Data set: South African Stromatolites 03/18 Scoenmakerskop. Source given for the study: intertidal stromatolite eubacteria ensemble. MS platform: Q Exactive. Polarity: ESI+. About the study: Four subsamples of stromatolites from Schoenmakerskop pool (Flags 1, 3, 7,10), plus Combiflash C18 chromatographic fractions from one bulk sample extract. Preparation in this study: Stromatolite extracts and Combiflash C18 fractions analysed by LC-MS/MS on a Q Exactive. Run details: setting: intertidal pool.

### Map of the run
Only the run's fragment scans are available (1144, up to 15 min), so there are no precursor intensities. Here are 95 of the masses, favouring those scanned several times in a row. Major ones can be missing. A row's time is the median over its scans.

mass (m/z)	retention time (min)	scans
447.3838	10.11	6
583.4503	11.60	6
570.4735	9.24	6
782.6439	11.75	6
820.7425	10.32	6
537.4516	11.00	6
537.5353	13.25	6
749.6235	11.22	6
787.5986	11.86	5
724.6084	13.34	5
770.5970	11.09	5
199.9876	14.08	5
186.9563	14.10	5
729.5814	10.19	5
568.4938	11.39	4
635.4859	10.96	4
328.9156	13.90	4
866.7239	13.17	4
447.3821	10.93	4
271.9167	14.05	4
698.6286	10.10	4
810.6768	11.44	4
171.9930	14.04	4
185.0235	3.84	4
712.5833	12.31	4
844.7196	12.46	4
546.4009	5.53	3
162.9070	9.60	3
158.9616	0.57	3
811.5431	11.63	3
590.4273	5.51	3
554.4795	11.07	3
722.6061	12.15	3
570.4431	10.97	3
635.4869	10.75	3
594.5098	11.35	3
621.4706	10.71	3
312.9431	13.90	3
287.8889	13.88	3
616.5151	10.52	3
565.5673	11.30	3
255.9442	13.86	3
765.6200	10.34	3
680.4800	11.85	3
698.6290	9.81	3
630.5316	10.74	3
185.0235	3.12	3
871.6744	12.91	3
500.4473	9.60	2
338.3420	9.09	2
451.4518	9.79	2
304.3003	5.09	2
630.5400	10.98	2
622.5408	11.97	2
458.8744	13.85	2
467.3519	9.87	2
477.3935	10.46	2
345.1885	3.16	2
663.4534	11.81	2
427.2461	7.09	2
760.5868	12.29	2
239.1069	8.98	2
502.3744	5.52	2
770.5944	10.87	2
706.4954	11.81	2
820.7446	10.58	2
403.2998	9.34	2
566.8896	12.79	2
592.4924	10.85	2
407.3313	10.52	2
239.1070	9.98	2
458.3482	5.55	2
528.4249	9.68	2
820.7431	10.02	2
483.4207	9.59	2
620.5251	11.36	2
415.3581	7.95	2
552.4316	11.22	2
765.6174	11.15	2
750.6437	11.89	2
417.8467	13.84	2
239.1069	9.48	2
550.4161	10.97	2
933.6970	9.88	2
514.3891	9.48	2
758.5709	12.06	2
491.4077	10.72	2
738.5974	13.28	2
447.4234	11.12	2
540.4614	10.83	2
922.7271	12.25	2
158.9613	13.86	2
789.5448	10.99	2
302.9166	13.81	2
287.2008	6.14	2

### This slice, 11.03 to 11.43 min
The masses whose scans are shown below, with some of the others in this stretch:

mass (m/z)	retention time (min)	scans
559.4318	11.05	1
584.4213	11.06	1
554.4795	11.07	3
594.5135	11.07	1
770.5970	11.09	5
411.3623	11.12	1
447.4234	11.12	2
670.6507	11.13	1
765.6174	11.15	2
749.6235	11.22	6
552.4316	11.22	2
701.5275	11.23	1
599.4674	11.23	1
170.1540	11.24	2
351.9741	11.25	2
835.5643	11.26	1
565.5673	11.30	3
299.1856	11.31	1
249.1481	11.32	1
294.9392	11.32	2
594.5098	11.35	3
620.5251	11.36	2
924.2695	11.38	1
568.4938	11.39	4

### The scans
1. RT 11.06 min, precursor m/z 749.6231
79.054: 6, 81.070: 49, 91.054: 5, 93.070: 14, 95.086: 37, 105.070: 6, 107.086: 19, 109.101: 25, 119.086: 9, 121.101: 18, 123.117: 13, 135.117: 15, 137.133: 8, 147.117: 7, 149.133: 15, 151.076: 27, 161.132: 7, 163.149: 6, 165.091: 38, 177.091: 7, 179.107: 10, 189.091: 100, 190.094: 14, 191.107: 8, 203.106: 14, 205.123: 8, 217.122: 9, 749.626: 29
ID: Tentative formulas, best first: C53H81O2+, score 0.61. If right, neutral C53H80O2, [M+H]+. If C53H81O2+: fragments: 217.122 C14H17O2+, 205.123 C13H17O2+, 203.106 C13H15O2+, 191.107 C12H15O2+, 189.091 C12H13O2+, 179.107 C11H15O2+, 177.091 C11H13O2+, 165.091 C10H13O2+, 163.149 C12H19+, 161.132 C12H17+, 151.076 C9H11O2+, 149.133 C11H17+, 147.117 C11H15+, 137.133 C10H17+, 135.117 C10H15+, 123.117 C9H15+, 121.101 C9H13+, 119.086 C9H11+, 109.101 C8H13+, 107.086 C8H11+, 105.070 C8H9+, 95.086 C7H11+, 93.070 C7H9+, 91.054 C7H7+, 81.070 C6H9+, 79.054 C6H7+.

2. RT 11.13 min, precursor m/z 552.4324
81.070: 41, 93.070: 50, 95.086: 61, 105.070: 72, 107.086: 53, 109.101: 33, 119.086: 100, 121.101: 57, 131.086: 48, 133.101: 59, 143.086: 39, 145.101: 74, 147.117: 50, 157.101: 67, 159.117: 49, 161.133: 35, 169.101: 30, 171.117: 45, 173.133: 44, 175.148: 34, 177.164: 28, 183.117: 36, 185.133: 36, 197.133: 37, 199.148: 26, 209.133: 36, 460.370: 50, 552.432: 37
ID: By mass alone: 173.133 C13H17+, 171.117 C13H15+, 169.101 C13H13+, 161.133 C12H17+, 159.117 C12H15+, 157.101 C12H13+, 147.117 C11H15+, 145.101 C11H13+, 143.086 C11H11+, 133.101 C10H13+, 131.086 C10H11+, 121.101 C9H13+, 119.086 C9H11+, 109.101 C8H13+, 107.086 C8H11+, 105.070 C8H9+, 95.086 C7H11+, 93.070 C7H9+, 81.070 C6H9+.

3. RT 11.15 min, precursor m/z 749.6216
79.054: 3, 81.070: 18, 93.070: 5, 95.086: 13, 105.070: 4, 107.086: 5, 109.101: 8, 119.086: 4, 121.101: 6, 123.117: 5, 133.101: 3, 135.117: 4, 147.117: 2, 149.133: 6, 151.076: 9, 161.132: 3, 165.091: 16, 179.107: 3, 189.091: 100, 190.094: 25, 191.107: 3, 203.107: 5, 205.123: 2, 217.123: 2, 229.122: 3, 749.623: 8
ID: By mass alone: 151.076 C9H11O2+, 149.133 C11H17+, 123.117 C9H15+, 121.101 C9H13+, 109.101 C8H13+, 95.086 C7H11+, 81.070 C6H9+. Tentative formulas, best first: C53H81O2+, score 0.14.

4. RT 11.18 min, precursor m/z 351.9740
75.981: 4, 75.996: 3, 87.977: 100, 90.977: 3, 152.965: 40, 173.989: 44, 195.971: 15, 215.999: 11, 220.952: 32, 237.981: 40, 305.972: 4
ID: Reads as inorganic or metal-containing ion.

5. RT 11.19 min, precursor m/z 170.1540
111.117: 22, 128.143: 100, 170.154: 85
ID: C10H20NO+; most likely C10H19NO as [M+H]+. No structure assigned.
Peak formulas, by exact mass: m/z 111.117 C8H15+ loss of C2H5NO; m/z 128.143 C8H18N+ loss of C2H2O; m/z 170.154 C10H20NO+ (precursor)

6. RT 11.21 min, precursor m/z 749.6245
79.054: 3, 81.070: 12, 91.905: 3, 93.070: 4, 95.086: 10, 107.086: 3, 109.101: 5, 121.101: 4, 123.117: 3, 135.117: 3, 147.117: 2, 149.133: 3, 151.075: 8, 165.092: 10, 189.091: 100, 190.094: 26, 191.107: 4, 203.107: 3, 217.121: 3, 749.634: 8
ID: By mass alone: 165.092 C10H13O2+, 95.086 C7H11+, 81.070 C6H9+. Tentative formulas, best first: C41H85N2O9+, score 0.32.

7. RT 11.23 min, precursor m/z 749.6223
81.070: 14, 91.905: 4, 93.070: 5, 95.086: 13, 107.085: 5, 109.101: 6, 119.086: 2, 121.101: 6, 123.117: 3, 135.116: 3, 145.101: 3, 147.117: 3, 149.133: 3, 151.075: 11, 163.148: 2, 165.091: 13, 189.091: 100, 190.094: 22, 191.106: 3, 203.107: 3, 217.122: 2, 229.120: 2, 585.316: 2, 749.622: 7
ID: By mass alone: 165.091 C10H13O2+, 121.101 C9H13+, 109.101 C8H13+, 107.085 C8H11+, 95.086 C7H11+, 93.070 C7H9+, 81.070 C6H9+.

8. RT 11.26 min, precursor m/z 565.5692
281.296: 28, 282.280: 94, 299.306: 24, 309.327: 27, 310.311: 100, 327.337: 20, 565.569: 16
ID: [M+H]+ of C36H72N2O2; probably N-[2-(hexadecanoylamino)ethyl]octadecanamide, CCCCCCCCCCCCCCCCCC(=O)NCCNC(=O)CCCCCCCCCCCCCCC or a near isomer.
Peak formulas, by exact mass: m/z 281.296 C18H37N2+; m/z 282.280 C18H36NO+; m/z 299.306 C18H39N2O+; m/z 309.327 C20H41N2+; m/z 310.311 C20H40NO+; m/z 327.337 C20H43N2O+; m/z 565.569 C36H73N2O2+ (precursor)

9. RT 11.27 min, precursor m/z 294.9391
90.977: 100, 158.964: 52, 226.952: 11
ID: Reads as salt cluster ion.

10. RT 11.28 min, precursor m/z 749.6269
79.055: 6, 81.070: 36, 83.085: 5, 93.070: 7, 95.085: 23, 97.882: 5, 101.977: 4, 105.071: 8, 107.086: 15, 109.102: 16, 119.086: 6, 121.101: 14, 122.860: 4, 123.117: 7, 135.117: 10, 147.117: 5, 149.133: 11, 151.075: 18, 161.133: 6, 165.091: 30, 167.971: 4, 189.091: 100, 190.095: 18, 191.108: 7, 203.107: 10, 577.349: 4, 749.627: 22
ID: By mass alone: 165.091 C10H13O2+, 161.133 C12H17+, 149.133 C11H17+, 135.117 C10H15+, 123.117 C9H15+, 121.101 C9H13+, 119.086 C9H11+, 109.102 C8H13+, 107.086 C8H11+, 105.071 C8H9+, 95.085 C7H11+, 93.070 C7H9+, 81.070 C6H9+, 79.055 C6H7+. Tentative formulas, best first: C41H85N2O9+, score 0.25; C46H85O7+, score 0.20.

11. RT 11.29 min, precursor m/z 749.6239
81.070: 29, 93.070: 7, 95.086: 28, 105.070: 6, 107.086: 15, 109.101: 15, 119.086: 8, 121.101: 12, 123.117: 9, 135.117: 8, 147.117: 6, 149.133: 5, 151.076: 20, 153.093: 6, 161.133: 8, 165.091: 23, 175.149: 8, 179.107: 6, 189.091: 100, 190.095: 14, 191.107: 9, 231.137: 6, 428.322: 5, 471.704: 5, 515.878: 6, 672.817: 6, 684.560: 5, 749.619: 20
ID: Tentative formulas, best first: C53H81O2+, score 0.66. If right, neutral C53H80O2, [M+H]+. If C53H81O2+: assigned ions: 191.107 C12H15O2+, 189.091 C12H13O2+, 179.107 C11H15O2+, 175.149 C13H19+, 165.091 C10H13O2+, 161.133 C12H17+, 151.076 C9H11O2+, 149.133 C11H17+, 147.117 C11H15+, 135.117 C10H15+, 123.117 C9H15+, 121.101 C9H13+, 119.086 C9H11+, 109.101 C8H13+, 107.086 C8H11+, 105.070 C8H9+, 95.086 C7H11+, 93.070 C7H9+, 81.070 C6H9+.

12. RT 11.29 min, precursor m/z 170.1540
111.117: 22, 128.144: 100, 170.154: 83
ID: C10H20NO+; most likely C10H19NO as [M+H]+. No structure assigned.
Peak formulas, by exact mass: m/z 111.117 C8H15+ loss of C2H5NO; m/z 128.144 C8H18N+ loss of C2H2O; m/z 170.154 C10H20NO+ (precursor)

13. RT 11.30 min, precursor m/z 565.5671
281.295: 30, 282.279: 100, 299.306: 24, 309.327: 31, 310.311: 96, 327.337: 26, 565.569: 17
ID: [M+H]+ of C36H72N2O2; probably N-[2-(hexadecanoylamino)ethyl]octadecanamide, CCCCCCCCCCCCCCCCCC(=O)NCCNC(=O)CCCCCCCCCCCCCCC or a near isomer. Class: Fatty Acyls.
Peak formulas, by exact mass: m/z 281.295 C18H37N2+; m/z 282.279 C18H36NO+; m/z 299.306 C18H39N2O+; m/z 309.327 C20H41N2+; m/z 310.311 C20H40NO+; m/z 327.337 C20H43N2O+; m/z 565.569 C36H73N2O2+ (precursor)

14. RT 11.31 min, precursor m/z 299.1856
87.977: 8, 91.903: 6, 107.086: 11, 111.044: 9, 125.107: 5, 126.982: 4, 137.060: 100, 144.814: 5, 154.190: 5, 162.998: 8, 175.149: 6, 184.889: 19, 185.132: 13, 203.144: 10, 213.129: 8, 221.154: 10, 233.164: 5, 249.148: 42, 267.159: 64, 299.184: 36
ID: C16H27O5+; most likely C16H26O5 as [M+H]+. No structure assigned.
Peak formulas, by exact mass: m/z 107.086 C8H11+ loss of C8H16O5; m/z 111.044 C6H7O2+ loss of C10H20O3; m/z 137.060 C8H9O2+ loss of C8H18O3; m/z 175.149 C13H19+ loss of C3H8O5; m/z 185.132 C14H17+; m/z 203.144 C14H19O+; m/z 221.154 C14H21O2+ loss of C2H6O3; m/z 249.148 C15H21O3+; m/z 267.159 C15H23O4+ loss of CH4O; m/z 299.184 C16H27O5+ (precursor)
Possible structures for C16H26O5 [M+H]+ (probability): 9-(2-methoxy-3,4-dimethyl-5-oxofuran-2-yl)nonanoic acid, COC1(CCCCCCCCC(=O)O)OC(=O)C(C)=C1C (in silico) 0.13; not listed 0.87

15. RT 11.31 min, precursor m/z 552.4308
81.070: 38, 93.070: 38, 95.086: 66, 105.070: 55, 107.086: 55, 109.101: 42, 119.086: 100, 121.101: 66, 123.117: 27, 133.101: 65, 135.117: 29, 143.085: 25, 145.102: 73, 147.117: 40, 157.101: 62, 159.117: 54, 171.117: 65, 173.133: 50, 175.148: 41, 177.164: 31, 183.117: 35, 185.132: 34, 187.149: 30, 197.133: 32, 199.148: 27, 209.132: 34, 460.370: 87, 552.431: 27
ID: By mass alone: 173.133 C13H17+, 171.117 C13H15+, 159.117 C12H15+, 157.101 C12H13+, 147.117 C11H15+, 145.102 C11H13+, 143.085 C11H11+, 135.117 C10H15+, 133.101 C10H13+, 123.117 C9H15+, 121.101 C9H13+, 119.086 C9H11+, 109.101 C8H13+, 107.086 C8H11+, 105.070 C8H9+, 95.086 C7H11+, 93.070 C7H9+, 81.070 C6H9+.

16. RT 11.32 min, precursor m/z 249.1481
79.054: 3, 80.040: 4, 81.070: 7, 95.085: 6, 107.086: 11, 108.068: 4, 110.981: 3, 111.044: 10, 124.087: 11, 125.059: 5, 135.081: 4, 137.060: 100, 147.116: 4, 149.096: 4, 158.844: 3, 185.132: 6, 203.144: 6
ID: C15H21O3+; most likely C15H20O3 as [M+H]+. No structure assigned.
Peak formulas, by exact mass: m/z 81.070 C6H9+ loss of C9H12O3; m/z 95.085 C7H11+ loss of C8H10O3; m/z 107.086 C8H11+ loss of C7H10O3; m/z 111.044 C6H7O2+ loss of C9H14O; m/z 125.059 C7H9O2+ loss of C8H12O; m/z 137.060 C8H9O2+ loss of C7H12O; m/z 149.096 C10H13O+ loss of C5H8O2; m/z 203.144 C14H19O+ loss of CH2O2

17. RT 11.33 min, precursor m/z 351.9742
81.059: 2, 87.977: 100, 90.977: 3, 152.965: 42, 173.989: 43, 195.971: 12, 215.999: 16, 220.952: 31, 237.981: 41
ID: Reads as inorganic or metal-containing ion.

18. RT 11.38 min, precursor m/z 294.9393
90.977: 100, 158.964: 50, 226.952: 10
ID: Reads as salt cluster ion.

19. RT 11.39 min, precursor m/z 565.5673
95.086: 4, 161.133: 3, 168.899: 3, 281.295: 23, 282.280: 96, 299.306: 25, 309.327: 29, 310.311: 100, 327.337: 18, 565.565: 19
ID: [M+H]+ of C36H72N2O2; probably N-[2-(hexadecanoylamino)ethyl]octadecanamide, CCCCCCCCCCCCCCCCCC(=O)NCCNC(=O)CCCCCCCCCCCCCCC or a near isomer. Class: Fatty Acyls.
Peak formulas, by exact mass: m/z 281.295 C18H37N2+; m/z 282.280 C18H36NO+; m/z 299.306 C18H39N2O+; m/z 309.327 C20H41N2+; m/z 310.311 C20H40NO+; m/z 327.337 C20H43N2O+; m/z 565.565 C36H73N2O2+ (precursor)

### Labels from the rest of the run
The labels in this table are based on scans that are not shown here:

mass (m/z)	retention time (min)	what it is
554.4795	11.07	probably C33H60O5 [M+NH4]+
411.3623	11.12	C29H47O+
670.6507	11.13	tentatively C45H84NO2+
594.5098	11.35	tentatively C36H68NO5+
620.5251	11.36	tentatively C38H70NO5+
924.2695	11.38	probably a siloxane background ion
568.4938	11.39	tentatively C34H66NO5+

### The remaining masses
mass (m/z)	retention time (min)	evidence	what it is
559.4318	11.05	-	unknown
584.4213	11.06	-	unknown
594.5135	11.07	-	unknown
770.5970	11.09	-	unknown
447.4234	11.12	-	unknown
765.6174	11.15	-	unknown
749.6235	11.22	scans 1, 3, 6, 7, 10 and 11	unknown
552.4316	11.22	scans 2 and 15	unknown
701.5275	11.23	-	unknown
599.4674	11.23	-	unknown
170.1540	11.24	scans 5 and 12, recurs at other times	probably C10H19NO [M+H]+ (perhaps background, or a peak's tail)
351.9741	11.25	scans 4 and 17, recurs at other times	probably an inorganic or metal-containing ion (perhaps background, or a peak's tail)
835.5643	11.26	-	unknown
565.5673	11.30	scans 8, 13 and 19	likely N-[2-(hexadecanoylamino)ethyl]octadecanamide or an isomer, C36H72N2O2 [M+H]+, usually a lab contaminant
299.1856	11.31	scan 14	probably C16H26O5 [M+H]+
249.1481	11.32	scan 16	probably C15H20O3 [M+H]+
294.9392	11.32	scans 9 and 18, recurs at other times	probably a salt cluster ion (perhaps background, or a peak's tail)